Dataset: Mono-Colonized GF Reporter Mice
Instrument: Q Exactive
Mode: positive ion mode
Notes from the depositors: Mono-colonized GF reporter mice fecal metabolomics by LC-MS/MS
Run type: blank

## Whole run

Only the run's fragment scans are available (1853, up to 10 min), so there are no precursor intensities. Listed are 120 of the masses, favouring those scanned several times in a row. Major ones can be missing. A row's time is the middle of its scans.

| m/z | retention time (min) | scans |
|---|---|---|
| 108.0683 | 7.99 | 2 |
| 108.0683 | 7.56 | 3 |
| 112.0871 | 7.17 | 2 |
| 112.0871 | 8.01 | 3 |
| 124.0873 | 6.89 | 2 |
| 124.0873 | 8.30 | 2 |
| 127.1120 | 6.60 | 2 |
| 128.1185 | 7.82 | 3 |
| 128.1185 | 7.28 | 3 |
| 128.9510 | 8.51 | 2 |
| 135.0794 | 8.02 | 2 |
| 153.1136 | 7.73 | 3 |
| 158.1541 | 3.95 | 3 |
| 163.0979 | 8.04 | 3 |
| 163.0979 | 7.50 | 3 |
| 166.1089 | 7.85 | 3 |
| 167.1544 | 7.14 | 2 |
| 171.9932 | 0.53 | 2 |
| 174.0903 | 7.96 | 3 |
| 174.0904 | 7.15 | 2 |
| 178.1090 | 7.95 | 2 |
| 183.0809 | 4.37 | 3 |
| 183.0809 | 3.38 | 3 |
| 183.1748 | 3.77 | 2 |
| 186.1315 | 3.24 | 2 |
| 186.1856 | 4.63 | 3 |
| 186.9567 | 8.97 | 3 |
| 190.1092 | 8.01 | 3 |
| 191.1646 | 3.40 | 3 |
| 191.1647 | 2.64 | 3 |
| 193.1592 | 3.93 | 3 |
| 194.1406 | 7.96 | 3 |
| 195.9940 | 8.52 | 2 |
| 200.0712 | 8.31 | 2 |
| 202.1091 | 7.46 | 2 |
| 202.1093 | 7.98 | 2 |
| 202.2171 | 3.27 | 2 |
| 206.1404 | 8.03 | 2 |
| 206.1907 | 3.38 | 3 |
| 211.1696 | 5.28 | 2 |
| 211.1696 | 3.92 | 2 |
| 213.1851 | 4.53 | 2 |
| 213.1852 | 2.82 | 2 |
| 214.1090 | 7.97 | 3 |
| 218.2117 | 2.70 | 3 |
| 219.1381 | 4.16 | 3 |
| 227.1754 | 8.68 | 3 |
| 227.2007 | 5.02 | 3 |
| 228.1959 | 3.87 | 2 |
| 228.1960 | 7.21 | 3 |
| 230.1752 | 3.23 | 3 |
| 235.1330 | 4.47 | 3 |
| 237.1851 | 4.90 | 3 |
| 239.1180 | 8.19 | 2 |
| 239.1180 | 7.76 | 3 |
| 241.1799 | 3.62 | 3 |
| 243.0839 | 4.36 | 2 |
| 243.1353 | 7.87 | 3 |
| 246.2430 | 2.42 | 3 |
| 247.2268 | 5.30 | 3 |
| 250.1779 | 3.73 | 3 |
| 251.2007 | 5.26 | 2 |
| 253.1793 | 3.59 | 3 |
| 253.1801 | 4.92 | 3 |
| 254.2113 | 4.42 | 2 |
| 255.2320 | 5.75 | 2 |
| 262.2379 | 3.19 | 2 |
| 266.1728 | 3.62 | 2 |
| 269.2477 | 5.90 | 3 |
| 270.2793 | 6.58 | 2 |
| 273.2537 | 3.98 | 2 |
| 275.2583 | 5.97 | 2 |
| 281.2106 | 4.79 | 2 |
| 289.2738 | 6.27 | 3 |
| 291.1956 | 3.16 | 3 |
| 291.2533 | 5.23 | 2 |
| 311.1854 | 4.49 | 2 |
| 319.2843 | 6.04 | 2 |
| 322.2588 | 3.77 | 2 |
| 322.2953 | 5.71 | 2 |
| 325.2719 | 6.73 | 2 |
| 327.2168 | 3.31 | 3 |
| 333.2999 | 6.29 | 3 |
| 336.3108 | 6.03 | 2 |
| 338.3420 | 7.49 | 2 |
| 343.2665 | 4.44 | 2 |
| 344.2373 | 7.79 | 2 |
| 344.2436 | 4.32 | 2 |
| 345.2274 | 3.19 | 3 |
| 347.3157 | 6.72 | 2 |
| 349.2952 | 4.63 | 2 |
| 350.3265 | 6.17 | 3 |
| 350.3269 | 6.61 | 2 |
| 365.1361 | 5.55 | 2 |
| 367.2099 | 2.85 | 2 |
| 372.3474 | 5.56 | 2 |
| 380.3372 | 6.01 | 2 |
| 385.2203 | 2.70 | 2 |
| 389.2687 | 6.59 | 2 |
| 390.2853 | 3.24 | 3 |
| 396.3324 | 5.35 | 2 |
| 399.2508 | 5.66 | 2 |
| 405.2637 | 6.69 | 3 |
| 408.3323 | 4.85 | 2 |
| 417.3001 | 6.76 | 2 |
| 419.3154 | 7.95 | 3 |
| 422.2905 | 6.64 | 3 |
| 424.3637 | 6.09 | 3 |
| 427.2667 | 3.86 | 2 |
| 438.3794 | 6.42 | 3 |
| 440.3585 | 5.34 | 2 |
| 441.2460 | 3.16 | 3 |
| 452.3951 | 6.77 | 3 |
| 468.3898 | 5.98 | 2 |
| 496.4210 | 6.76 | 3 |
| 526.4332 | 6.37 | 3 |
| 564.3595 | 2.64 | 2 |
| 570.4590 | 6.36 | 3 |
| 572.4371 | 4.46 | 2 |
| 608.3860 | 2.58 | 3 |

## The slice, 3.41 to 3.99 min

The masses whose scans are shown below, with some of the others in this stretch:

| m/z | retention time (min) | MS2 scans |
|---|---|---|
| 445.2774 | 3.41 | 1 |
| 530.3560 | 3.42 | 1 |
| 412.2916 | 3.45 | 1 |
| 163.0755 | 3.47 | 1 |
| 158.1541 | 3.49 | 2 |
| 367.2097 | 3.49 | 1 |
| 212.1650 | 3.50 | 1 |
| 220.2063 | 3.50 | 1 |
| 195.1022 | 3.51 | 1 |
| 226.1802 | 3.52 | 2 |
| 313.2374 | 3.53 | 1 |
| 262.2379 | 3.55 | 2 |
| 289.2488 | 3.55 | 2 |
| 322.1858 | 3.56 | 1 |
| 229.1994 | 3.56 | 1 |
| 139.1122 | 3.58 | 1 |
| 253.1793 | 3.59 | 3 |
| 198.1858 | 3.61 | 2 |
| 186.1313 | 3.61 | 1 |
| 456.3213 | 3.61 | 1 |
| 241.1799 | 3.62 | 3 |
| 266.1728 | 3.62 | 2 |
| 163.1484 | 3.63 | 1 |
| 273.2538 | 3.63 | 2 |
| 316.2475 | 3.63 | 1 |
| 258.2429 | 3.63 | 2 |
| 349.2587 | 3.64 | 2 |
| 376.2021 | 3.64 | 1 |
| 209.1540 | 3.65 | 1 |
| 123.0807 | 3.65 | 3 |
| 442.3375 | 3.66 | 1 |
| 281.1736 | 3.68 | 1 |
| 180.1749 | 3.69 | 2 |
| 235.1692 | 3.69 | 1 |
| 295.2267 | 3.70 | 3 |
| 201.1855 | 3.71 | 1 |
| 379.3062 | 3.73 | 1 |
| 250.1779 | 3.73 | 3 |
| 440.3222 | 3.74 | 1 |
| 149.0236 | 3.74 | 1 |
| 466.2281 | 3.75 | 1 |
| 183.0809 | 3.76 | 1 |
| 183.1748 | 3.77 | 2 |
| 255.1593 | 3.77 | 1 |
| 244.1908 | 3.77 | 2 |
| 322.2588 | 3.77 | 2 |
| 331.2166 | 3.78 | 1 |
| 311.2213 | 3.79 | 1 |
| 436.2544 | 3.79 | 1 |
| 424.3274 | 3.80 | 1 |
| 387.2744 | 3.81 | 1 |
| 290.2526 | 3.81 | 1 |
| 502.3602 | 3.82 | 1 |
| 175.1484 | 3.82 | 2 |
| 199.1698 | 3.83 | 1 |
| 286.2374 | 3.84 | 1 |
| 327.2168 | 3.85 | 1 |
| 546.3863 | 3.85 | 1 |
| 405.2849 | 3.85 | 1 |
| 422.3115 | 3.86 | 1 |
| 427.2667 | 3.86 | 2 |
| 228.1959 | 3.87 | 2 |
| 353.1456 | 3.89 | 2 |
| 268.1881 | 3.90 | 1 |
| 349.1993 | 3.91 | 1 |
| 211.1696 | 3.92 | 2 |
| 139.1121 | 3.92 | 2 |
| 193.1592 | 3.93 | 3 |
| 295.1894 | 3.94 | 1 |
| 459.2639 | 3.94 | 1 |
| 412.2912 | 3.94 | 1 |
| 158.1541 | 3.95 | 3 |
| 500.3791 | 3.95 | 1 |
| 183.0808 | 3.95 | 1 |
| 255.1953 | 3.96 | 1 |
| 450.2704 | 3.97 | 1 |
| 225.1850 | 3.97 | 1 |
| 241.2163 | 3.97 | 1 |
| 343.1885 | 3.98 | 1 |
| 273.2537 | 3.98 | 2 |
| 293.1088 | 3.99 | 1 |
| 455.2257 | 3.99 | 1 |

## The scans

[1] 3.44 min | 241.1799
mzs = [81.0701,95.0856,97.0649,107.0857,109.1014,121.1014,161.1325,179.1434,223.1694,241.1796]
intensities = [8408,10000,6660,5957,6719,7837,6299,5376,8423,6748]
Ion formula C14H25O3+; adduct and structure open.
Assigned peaks: 81.0701 = C6H9+; 95.0856 = C7H11+; 97.0649 = C6H9O+; 107.0857 = C8H11+; 109.1014 = C8H13+; 161.1325 = C12H17+; 179.1434 = C12H19O+ loss of C2H6O2; 223.1694 = C14H23O2+ loss of H2O; 241.1796 = C14H25O3+ (precursor)

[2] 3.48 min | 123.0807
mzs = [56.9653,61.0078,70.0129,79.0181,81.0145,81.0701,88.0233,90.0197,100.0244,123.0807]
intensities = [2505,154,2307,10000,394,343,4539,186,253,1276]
Likely formula C8H10O ([M+H]+, ion C8H11O+).
Assigned peaks: 79.0181 = C5H3O+ loss of C3H8; 123.0807 = C8H11O+ (precursor)

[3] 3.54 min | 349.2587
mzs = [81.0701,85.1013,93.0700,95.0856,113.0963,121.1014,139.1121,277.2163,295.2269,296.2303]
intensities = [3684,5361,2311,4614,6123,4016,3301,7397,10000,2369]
Likely formula C18H36O6 ([M+H]+, ion C18H37O6+).
Assigned peaks: 81.0701 = C6H9+; 85.1013 = C6H13+; 93.0700 = C7H9+; 95.0856 = C7H11+; 113.0963 = C7H13O+; 139.1121 = C9H15O+; 277.2163 = C18H29O2+; 295.2269 = C18H31O3+ loss of 3 H2O
Ranked candidates for C18H36O6 [M+H]+: 9,10,12,13-Tetrahydroxyoctadecanoic acid, CCCCCC(O)C(O)CC(O)C(O)CCCCCCCC(=O)O 0.34; Tetrasclerol E, CCCC(O)C(O)CCC(O)C(O)CCCCCCCCC(=O)O 0.06; other 0.60

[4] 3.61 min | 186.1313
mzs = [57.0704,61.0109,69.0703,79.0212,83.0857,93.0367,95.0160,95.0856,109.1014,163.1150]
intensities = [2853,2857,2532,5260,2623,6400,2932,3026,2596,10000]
Low-mass fragments fit 109.1014 C8H13+, 95.0856 C7H11+, 83.0857 C6H11+, 69.0703 C5H9+, 57.0704 C4H9+.

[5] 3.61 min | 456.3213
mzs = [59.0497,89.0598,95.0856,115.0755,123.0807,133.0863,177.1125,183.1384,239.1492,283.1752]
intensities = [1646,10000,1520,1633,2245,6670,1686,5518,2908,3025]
Low-mass fragments fit 133.0863 C6H13O3+, 123.0807 C8H11O+, 115.0755 C6H11O2+, 95.0856 C7H11+, 89.0598 C4H9O2+, 59.0497 C3H7O+.

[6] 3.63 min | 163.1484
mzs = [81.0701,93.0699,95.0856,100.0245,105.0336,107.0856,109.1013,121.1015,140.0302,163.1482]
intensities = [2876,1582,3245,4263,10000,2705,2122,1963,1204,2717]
Ion formula C12H19+; adduct and structure open. May be an in-source fragment.

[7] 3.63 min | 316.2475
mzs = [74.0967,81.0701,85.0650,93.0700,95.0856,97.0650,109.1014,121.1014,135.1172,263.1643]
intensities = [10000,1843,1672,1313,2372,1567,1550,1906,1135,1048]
Ion formula probably C17H34NO4+.
Assigned peaks: 81.0701 = C6H9+; 85.0650 = C5H9O+; 93.0700 = C7H9+; 95.0856 = C7H11+; 97.0650 = C6H9O+; 109.1014 = C8H13+; 135.1172 = C10H15+

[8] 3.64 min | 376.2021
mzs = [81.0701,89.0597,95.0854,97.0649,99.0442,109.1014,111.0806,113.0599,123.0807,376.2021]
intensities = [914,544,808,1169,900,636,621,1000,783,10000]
Low-mass fragments fit 123.0807 C8H11O+, 113.0599 C6H9O2+, 111.0806 C7H11O+, 109.1014 C8H13+, 99.0442 C5H7O2+, 97.0649 C6H9O+, 95.0854 C7H11+, 89.0597 C4H9O2+, 81.0701 C6H9+.

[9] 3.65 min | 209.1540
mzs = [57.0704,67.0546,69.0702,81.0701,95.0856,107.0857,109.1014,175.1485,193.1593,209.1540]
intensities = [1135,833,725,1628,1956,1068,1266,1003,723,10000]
Ion formula C13H21O2+; adduct and structure open.
Assigned peaks: 57.0704 = C4H9+; 67.0546 = C5H7+; 69.0702 = C5H9+; 81.0701 = C6H9+; 95.0856 = C7H11+; 107.0857 = C8H11+; 109.1014 = C8H13+; 209.1540 = C13H21O2+ (precursor)

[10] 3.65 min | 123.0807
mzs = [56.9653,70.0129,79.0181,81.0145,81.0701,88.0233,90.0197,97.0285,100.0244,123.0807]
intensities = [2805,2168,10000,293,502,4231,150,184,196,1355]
Likely formula C8H10O ([M+H]+, ion C8H11O+).
Assigned peaks: 79.0181 = C5H3O+ loss of C3H8; 81.0701 = C6H9+ loss of C2H2O; 123.0807 = C8H11O+ (precursor)

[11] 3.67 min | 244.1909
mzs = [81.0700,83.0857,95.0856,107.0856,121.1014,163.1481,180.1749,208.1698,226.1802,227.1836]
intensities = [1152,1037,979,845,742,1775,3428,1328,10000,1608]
Likely formula C13H25NO3 ([M+H]+, ion C13H26NO3+). Class: Fatty Acyls.
Assigned peaks: 81.0700 = C6H9+; 83.0857 = C6H11+; 95.0856 = C7H11+; 107.0856 = C8H11+; 163.1481 = C12H19+; 180.1749 = C12H22N+ loss of CH2O2 + H2O; 208.1698 = C13H22NO+ loss of 2 H2O; 226.1802 = C13H24NO2+ loss of H2O
Ranked candidates for C13H25NO3 [M+H]+: 13-amino-13-oxotridecanoic acid, NC(=O)CCCCCCCCCCCC(=O)O (in silico) 0.21; other 0.79

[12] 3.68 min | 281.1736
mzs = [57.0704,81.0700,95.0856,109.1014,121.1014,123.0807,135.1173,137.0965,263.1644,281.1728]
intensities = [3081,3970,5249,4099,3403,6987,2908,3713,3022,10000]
Neutral losses: H2O to 263.1644. Low-mass fragments fit 137.0965 C9H13O+, 135.1173 C10H15+, 123.0807 C8H11O+, 109.1014 C8H13+, 95.0856 C7H11+, 81.0700 C6H9+, 57.0704 C4H9+. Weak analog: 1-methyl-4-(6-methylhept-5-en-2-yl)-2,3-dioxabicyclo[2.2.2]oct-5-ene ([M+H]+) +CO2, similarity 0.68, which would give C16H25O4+.

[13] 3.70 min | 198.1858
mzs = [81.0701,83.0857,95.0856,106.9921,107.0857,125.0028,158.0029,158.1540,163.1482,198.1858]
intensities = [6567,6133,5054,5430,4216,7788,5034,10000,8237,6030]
Ion formula C12H24NO+; adduct and structure open.
Assigned peaks: 81.0701 = C6H9+; 83.0857 = C6H11+; 95.0856 = C7H11+; 107.0857 = C8H11+; 158.1540 = C9H20NO+ loss of C3H4; 163.1482 = C12H19+ loss of H2O + NH3; 198.1858 = C12H24NO+ (precursor)

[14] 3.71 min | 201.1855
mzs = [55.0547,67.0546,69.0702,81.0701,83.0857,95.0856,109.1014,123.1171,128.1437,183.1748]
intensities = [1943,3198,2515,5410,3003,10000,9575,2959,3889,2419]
Ion formula C12H25O2+; adduct and structure open.
Assigned peaks: 55.0547 = C4H7+; 67.0546 = C5H7+; 69.0702 = C5H9+; 81.0701 = C6H9+; 83.0857 = C6H11+; 95.0856 = C7H11+; 109.1014 = C8H13+; 123.1171 = C9H15+; 183.1748 = C12H23O+ loss of H2O

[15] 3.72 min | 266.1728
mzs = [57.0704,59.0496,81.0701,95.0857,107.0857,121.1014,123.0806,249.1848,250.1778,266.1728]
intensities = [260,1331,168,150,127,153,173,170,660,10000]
Ion formula C13H25NNaO3+; adduct and structure open. This ion alone may not settle the call.
Assigned peaks: 57.0704 = C4H9+; 59.0496 = C3H7O+; 81.0701 = C6H9+; 95.0857 = C7H11+; 107.0857 = C8H11+; 123.0806 = C8H11O+; 266.1728 = C13H25NNaO3+ (precursor)

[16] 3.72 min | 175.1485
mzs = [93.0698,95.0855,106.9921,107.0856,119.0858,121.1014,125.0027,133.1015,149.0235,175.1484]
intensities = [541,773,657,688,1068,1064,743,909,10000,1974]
Ion formula C13H19+; adduct and structure open. This ion alone may not settle the call. Much of the strong signal is not assigned to this ion.

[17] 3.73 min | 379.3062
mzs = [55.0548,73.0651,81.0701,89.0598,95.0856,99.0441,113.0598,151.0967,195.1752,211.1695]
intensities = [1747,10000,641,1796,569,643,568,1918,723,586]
Ion formula probably C20H43O6+.
Assigned peaks: 55.0548 = C4H7+; 73.0651 = C4H9O+; 81.0701 = C6H9+; 89.0598 = C4H9O2+; 95.0856 = C7H11+; 99.0441 = C5H7O2+; 113.0598 = C6H9O2+; 151.0967 = C6H15O4+; 195.1752 = C13H23O+
Ranked candidates for C20H42O6 [M+H]+: 4-[4-[4-[4-(4-hydroxybutoxy)butoxy]butoxy]butoxy]butan-1-ol, OCCCCOCCCCOCCCCOCCCCOCCCCO 0.35; other 0.65

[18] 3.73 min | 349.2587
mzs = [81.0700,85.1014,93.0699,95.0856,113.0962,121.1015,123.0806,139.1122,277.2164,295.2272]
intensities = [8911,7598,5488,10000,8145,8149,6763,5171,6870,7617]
Likely formula C18H36O6 ([M+H]+, ion C18H37O6+).
Assigned peaks: 81.0700 = C6H9+; 85.1014 = C6H13+; 93.0699 = C7H9+; 95.0856 = C7H11+; 113.0962 = C7H13O+; 123.0806 = C8H11O+; 139.1122 = C9H15O+; 277.2164 = C18H29O2+; 295.2272 = C18H31O3+ loss of 3 H2O

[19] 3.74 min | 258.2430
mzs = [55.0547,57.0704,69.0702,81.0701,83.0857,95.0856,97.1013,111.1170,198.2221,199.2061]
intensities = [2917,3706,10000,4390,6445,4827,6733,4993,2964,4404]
Ion formula C15H32NO2+; adduct and structure open.
Assigned peaks: 55.0547 = C4H7+; 57.0704 = C4H9+; 69.0702 = C5H9+; 81.0701 = C6H9+; 83.0857 = C6H11+; 95.0856 = C7H11+; 97.1013 = C7H13+; 111.1170 = C8H15+; 198.2221 = C13H28N+ loss of C2H4O2; 199.2061 = C13H27O+ loss of C2H5NO

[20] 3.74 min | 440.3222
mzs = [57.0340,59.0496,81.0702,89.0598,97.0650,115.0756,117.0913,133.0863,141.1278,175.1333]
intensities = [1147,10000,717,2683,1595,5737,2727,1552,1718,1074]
Likely formula C21H42O8 ([M+NH4]+, ion C21H46NO8+). Class: Organooxygen compounds.
Assigned peaks: 57.0340 = C3H5O+; 59.0496 = C3H7O+; 81.0702 = C6H9+; 89.0598 = C4H9O2+; 97.0650 = C6H9O+; 115.0756 = C6H11O2+; 117.0913 = C6H13O2+; 133.0863 = C6H13O3+; 141.1278 = C9H17O+; 175.1333 = C9H19O3+
Ranked candidates for C21H42O8 [M+NH4]+: CC(O)COC(C)COC(C)COC(C)COC(C)COC(C)COCC1CO1 (in silico) 0.10; CC(=O)COC(C)COC(C)COC(C)COC(C)COC(C)COC(C)CO (in silico) 0.03; other 0.87

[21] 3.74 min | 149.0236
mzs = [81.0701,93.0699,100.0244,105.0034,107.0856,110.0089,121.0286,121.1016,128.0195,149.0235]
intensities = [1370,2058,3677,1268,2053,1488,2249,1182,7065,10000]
Ion formula probably C8H5O3+. This spectrum alone may not be enough to confirm it. Much of the strong signal is not assigned to this ion.

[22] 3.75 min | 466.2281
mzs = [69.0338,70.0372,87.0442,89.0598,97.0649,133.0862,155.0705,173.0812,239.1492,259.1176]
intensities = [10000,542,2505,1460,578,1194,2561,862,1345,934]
[M+NH4]+ of C20H32O11; best candidate, uncertain: CC(O)CC(=O)OC(C)CC(=O)OC(C)CC(=O)OC(C)CC(=O)OC(C)CC(=O)O. Class: Carboxylic acids and derivatives.
Assigned peaks: 69.0338 = C4H5O+; 87.0442 = C4H7O2+; 89.0598 = C4H9O2+; 97.0649 = C6H9O+; 133.0862 = C6H13O3+; 155.0705 = C8H11O3+; 173.0812 = C8H13O4+; 239.1492 = C10H23O6+; 259.1176 = C12H19O6+
Ranked candidates for C20H32O11 [M+NH4]+: CC(O)CC(=O)OC(C)CC(=O)OC(C)CC(=O)OC(C)CC(=O)OC(C)CC(=O)O 0.63; other 0.37

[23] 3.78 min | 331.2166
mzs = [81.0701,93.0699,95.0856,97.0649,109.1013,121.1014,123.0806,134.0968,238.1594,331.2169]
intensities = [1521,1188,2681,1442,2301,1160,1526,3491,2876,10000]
Low-mass fragments fit 134.0968 C9H12N+, 123.0806 C8H11O+, 109.1013 C8H13+, 97.0649 C6H9O+, 95.0856 C7H11+, 93.0699 C7H9+, 81.0701 C6H9+. Tentative formulas, best first: C15H31N4O2S+, score 0.49.

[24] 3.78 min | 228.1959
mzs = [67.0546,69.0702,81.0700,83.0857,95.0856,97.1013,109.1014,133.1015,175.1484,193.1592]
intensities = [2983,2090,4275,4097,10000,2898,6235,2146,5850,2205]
Ion formula C13H26NO2+; adduct and structure open. Class: Fatty Acyls.
Assigned peaks: 67.0546 = C5H7+; 69.0702 = C5H9+; 81.0700 = C6H9+; 83.0857 = C6H11+; 95.0856 = C7H11+; 97.1013 = C7H13+; 109.1014 = C8H13+; 133.1015 = C10H13+; 175.1484 = C13H19+ loss of 2 H2O + NH3; 193.1592 = C13H21O+ loss of H2O + NH3

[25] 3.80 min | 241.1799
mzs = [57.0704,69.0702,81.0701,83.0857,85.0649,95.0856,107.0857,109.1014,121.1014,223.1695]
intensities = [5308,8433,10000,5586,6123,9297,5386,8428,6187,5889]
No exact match. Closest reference: 8-hydroxy-8-(3-octyloxiran-2-yl)octanoic acid, CCCCCCCCC1OC1C(O)CCCCCCC(=O)O ([M+H-H2O]+ 297.2424), shifted by -56.0626 (-C4H8). Ion formula C14H25O3+. The link is tentative.
Assigned peaks: 57.0704 = C4H9+; 69.0702 = C5H9+; 81.0701 = C6H9+; 83.0857 = C6H11+; 85.0649 = C5H9O+; 95.0856 = C7H11+; 107.0857 = C8H11+; 109.1014 = C8H13+; 223.1695 = C14H23O2+ loss of H2O

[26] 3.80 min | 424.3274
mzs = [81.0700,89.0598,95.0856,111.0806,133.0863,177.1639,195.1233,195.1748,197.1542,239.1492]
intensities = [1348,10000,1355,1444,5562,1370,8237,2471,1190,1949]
Ion formula probably C21H46NO7+. This ion alone may not settle the call.
Assigned peaks: 81.0700 = C6H9+; 89.0598 = C4H9O2+; 95.0856 = C7H11+; 111.0806 = C7H11O+; 133.0863 = C6H13O3+; 177.1639 = C13H21+; 195.1233 = C8H19O5+; 195.1748 = C13H23O+; 197.1542 = C12H21O2+; 239.1492 = C10H23O6+

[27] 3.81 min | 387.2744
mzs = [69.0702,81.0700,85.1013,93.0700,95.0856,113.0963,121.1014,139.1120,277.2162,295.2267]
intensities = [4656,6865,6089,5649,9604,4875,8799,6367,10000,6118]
Ion formula probably C21H39O6+.
Assigned peaks: 69.0702 = C5H9+; 81.0700 = C6H9+; 85.1013 = C6H13+; 93.0700 = C7H9+; 95.0856 = C7H11+; 113.0963 = C7H13O+; 139.1120 = C9H15O+; 277.2162 = C18H29O2+; 295.2267 = C18H31O3+ loss of C3H8O3

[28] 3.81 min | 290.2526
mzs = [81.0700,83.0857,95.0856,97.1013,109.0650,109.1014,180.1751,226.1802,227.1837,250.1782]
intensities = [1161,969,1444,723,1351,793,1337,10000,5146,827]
Low-mass fragments fit 83.0857 C6H11+, 81.0700 C6H9+.

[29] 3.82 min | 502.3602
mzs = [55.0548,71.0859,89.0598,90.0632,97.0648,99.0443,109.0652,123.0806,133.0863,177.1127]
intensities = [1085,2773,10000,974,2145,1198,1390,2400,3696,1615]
Low-mass fragments fit 133.0863 C6H13O3+, 123.0806 C8H11O+, 109.0652 C7H9O+, 99.0443 C5H7O2+, 97.0648 C6H9O+, 89.0598 C4H9O2+, 71.0859 C5H11+, 55.0548 C4H7+.

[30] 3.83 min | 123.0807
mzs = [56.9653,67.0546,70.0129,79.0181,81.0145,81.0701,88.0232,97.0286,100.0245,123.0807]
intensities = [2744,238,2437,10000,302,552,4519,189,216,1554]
Likely formula C8H10O ([M+H]+, ion C8H11O+).
Assigned peaks: 79.0181 = C5H3O+ loss of C3H8; 81.0701 = C6H9+ loss of C2H2O; 123.0807 = C8H11O+ (precursor)

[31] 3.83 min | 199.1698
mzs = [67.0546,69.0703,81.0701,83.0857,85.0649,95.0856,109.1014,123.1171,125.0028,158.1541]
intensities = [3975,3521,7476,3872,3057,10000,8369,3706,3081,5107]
Ion formula C12H23O2+; adduct and structure open.
Assigned peaks: 67.0546 = C5H7+; 69.0703 = C5H9+; 81.0701 = C6H9+; 83.0857 = C6H11+; 85.0649 = C5H9O+; 95.0856 = C7H11+; 109.1014 = C8H13+ loss of C4H10O2; 123.1171 = C9H15+ loss of C3H8O2

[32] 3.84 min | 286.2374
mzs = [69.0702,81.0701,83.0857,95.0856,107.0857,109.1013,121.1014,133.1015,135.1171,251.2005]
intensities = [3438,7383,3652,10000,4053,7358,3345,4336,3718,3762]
Ion formula C16H32NO3+; adduct and structure open.
Assigned peaks: 69.0702 = C5H9+; 81.0701 = C6H9+; 83.0857 = C6H11+; 95.0856 = C7H11+; 107.0857 = C8H11+; 109.1013 = C8H13+; 133.1015 = C10H13+; 135.1171 = C10H15+; 251.2005 = C16H27O2+ loss of H2O + NH3

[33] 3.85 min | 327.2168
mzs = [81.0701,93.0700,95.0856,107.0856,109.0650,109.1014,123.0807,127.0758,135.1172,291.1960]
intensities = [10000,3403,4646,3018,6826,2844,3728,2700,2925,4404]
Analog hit: FA 18:2;O3 | [M+H-H2O]+ | delta +15.9949 | +O. Ion formula C18H31O5+. The scaffold is a hypothesis.
Assigned peaks: 81.0701 = C6H9+; 93.0700 = C7H9+; 95.0856 = C7H11+; 107.0856 = C8H11+; 109.0650 = C7H9O+; 109.1014 = C8H13+; 123.0807 = C8H11O+; 127.0758 = C7H11O2+; 135.1172 = C10H15+; 291.1960 = C18H27O3+ loss of 2 H2O

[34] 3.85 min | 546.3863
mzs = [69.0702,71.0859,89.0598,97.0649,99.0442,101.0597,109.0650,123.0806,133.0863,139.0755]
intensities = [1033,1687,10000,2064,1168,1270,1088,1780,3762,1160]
Low-mass fragments fit 133.0863 C6H13O3+, 123.0806 C8H11O+, 109.0650 C7H9O+, 101.0597 C5H9O2+, 99.0442 C5H7O2+, 97.0649 C6H9O+, 89.0598 C4H9O2+, 71.0859 C5H11+, 69.0702 C5H9+.

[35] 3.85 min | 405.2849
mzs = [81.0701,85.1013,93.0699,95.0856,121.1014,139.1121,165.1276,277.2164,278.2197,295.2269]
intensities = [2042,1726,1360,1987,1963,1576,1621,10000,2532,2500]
Tentatively the lipid MG 18:1;O3 (C21H40O7, [M+H]+).
Assigned peaks: 81.0701 = C6H9+; 85.1013 = C6H13+; 93.0699 = C7H9+; 95.0856 = C7H11+; 139.1121 = C9H15O+; 165.1276 = C11H17O+; 277.2164 = C18H29O2+; 295.2269 = C18H31O3+

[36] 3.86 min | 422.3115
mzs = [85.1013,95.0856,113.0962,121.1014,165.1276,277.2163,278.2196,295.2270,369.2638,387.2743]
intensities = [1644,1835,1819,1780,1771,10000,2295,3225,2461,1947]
Appears at about the same time as scan 35, and the two masses fit one molecule, C21H40O7, as [M+H]+ there and [M+NH4]+ here. That would make the ion C21H44NO7+.
Assigned peaks: 85.1013 = C6H13+; 95.0856 = C7H11+; 113.0962 = C7H13O+; 165.1276 = C11H17O+; 277.2163 = C18H29O2+; 295.2270 = C18H31O3+; 369.2638 = C21H37O5+ loss of 2 H2O + NH3; 387.2743 = C21H39O6+ loss of H2O + NH3

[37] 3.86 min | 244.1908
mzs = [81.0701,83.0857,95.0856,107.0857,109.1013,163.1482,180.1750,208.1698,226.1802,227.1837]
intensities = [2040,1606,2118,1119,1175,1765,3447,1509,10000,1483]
Likely formula C13H25NO3 ([M+H]+, ion C13H26NO3+). Class: Fatty Acyls.
Assigned peaks: 81.0701 = C6H9+; 83.0857 = C6H11+; 95.0856 = C7H11+; 107.0857 = C8H11+; 109.1013 = C8H13+; 163.1482 = C12H19+; 180.1750 = C12H22N+ loss of CH2O2 + H2O; 208.1698 = C13H22NO+ loss of 2 H2O; 226.1802 = C13H24NO2+ loss of H2O
Ranked candidates for C13H25NO3 [M+H]+: 13-amino-13-oxotridecanoic acid, NC(=O)CCCCCCCCCCCC(=O)O (in silico) 0.21; other 0.79

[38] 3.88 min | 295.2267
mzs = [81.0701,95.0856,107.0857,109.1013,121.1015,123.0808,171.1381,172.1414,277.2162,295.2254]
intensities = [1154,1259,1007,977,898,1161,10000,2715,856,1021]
Ion formula C18H31O3+; adduct and structure open.
Assigned peaks: 81.0701 = C6H9+; 95.0856 = C7H11+; 107.0857 = C8H11+; 109.1013 = C8H13+; 123.0808 = C8H11O+; 171.1381 = C10H19O2+; 277.2162 = C18H29O2+ loss of H2O; 295.2254 = C18H31O3+ (precursor)

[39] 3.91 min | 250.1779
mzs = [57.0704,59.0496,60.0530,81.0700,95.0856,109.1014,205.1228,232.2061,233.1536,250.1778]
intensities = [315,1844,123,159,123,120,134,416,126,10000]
Ion formula C13H25NNaO2+; adduct and structure open. This ion alone may not settle the call.
Assigned peaks: 57.0704 = C4H9+; 59.0496 = C3H7O+; 81.0700 = C6H9+; 95.0856 = C7H11+; 109.1014 = C8H13+; 250.1778 = C13H25NNaO2+ (precursor)

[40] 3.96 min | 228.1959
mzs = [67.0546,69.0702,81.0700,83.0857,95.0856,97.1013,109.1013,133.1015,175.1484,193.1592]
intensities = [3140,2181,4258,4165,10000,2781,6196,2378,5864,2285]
Ion formula C13H26NO2+; adduct and structure open. Class: Fatty Acyls.
Assigned peaks: 67.0546 = C5H7+; 69.0702 = C5H9+; 81.0700 = C6H9+; 83.0857 = C6H11+; 95.0856 = C7H11+; 97.1013 = C7H13+; 109.1013 = C8H13+; 133.1015 = C10H13+; 175.1484 = C13H19+ loss of 2 H2O + NH3; 193.1592 = C13H21O+ loss of H2O + NH3

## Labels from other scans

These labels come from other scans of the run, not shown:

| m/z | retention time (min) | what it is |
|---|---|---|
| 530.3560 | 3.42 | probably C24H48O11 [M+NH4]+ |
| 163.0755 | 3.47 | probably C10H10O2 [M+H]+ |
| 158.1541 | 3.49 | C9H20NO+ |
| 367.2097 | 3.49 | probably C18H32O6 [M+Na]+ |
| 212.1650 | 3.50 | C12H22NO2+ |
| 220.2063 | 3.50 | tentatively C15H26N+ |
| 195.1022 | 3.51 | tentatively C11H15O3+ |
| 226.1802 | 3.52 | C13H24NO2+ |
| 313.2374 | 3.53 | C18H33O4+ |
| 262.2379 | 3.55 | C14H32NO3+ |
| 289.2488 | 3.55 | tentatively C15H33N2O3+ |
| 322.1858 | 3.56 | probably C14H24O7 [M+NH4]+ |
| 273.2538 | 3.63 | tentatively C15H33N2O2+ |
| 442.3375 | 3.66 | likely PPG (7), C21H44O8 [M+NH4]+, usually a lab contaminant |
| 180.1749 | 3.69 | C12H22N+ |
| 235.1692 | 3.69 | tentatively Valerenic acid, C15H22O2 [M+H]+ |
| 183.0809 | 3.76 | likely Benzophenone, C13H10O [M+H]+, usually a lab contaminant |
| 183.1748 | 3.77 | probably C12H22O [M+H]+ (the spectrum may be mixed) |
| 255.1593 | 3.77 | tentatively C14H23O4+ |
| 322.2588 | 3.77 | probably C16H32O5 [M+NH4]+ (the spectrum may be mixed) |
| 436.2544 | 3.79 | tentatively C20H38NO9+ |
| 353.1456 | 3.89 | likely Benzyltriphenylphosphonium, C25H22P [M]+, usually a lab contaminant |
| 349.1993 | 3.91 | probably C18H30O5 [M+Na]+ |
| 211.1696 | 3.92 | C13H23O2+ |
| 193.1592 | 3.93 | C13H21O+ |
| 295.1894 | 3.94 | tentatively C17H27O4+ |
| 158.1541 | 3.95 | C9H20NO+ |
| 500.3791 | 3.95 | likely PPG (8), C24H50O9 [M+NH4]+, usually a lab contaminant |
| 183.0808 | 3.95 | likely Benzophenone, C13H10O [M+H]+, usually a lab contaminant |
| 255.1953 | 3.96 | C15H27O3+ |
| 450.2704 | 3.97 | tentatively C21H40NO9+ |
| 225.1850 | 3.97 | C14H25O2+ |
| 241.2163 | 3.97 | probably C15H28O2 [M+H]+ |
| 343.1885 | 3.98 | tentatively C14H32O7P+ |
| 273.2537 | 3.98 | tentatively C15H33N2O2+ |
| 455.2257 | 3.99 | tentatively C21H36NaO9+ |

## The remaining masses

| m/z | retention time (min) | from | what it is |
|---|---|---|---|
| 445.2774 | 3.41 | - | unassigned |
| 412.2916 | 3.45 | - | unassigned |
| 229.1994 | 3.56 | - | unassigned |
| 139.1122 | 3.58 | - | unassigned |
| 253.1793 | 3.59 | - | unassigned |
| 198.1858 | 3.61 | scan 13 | C12H24NO+ |
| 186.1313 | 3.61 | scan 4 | unassigned |
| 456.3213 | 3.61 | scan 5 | unassigned |
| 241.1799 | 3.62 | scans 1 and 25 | C14H25O3+ |
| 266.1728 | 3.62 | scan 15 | probably C13H25NNaO3+ |
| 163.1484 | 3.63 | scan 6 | probably C12H19+ |
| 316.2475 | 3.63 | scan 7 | tentatively C17H34NO4+ |
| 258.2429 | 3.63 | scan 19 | C15H32NO2+ |
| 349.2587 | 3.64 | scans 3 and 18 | probably C18H36O6 [M+H]+ |
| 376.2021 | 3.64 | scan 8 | unassigned |
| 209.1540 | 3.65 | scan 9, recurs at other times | C13H21O2+ (perhaps background, or a peak's tail) |
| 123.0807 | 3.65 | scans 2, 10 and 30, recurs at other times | probably C8H10O [M+H]+ (perhaps background, or a peak's tail) |
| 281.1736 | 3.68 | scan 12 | unassigned |
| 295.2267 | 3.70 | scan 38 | C18H31O3+ |
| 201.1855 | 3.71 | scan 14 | C12H25O2+ |
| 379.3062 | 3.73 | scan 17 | tentatively C20H43O6+ |
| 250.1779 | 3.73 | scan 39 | probably C13H25NNaO2+ |
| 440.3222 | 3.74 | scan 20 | probably C21H42O8 [M+NH4]+ |
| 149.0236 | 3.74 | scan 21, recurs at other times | tentatively C8H5O3+ (the spectrum may be mixed) (perhaps background, or a peak's tail) |
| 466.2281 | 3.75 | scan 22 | tentatively CC(O)CC(=O)OC(C)CC(=O)OC(C)CC(=O)OC(C)CC(=O)OC(C)CC(=O)O, C20H32O11 [M+NH4]+ |
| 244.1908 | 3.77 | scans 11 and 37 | probably C13H25NO3 [M+H]+ |
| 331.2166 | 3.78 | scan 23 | unassigned |
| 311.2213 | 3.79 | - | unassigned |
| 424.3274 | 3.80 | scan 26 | tentatively C21H46NO7+ |
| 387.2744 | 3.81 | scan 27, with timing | probably [M+H-H2O]+ of the molecule that gives 405.2849 (tentatively MG 18:1;O3) |
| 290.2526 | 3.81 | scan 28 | unassigned |
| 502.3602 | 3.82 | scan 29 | unassigned |
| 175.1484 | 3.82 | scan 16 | probably C13H19+ (the spectrum may be mixed) |
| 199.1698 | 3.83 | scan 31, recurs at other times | C12H23O2+ (perhaps background, or a peak's tail) |
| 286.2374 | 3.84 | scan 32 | C16H32NO3+ |
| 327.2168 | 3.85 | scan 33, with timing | probably [M+H]+ of the molecule that gives 349.1993 (C18H30O5) |
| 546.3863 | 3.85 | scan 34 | unassigned |
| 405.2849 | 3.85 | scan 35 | tentatively MG 18:1;O3, C21H40O7 [M+H]+ |
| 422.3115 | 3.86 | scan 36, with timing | probably [M+NH4]+ of the molecule that gives 405.2849 (tentatively MG 18:1;O3) |
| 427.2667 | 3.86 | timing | probably [M+Na]+ of the molecule that gives 405.2849 (tentatively MG 18:1;O3) |
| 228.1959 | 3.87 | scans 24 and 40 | C13H26NO2+ |
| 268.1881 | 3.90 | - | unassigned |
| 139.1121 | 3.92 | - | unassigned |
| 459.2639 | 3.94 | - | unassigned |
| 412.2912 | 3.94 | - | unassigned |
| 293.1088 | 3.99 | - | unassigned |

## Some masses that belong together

- At 3.85 min, 4 masses probably come from one molecule, tentatively MG 18:1;O3 (C21H40O7): 405.2849 [M+H]+, 427.2667 [M+Na]+, 422.3115 [M+NH4]+ and 387.2744 [M+H-H2O]+.
- At 3.91 min, 2 masses probably come from one molecule, C18H30O5: 349.1993 [M+Na]+ and 327.2168 [M+H]+.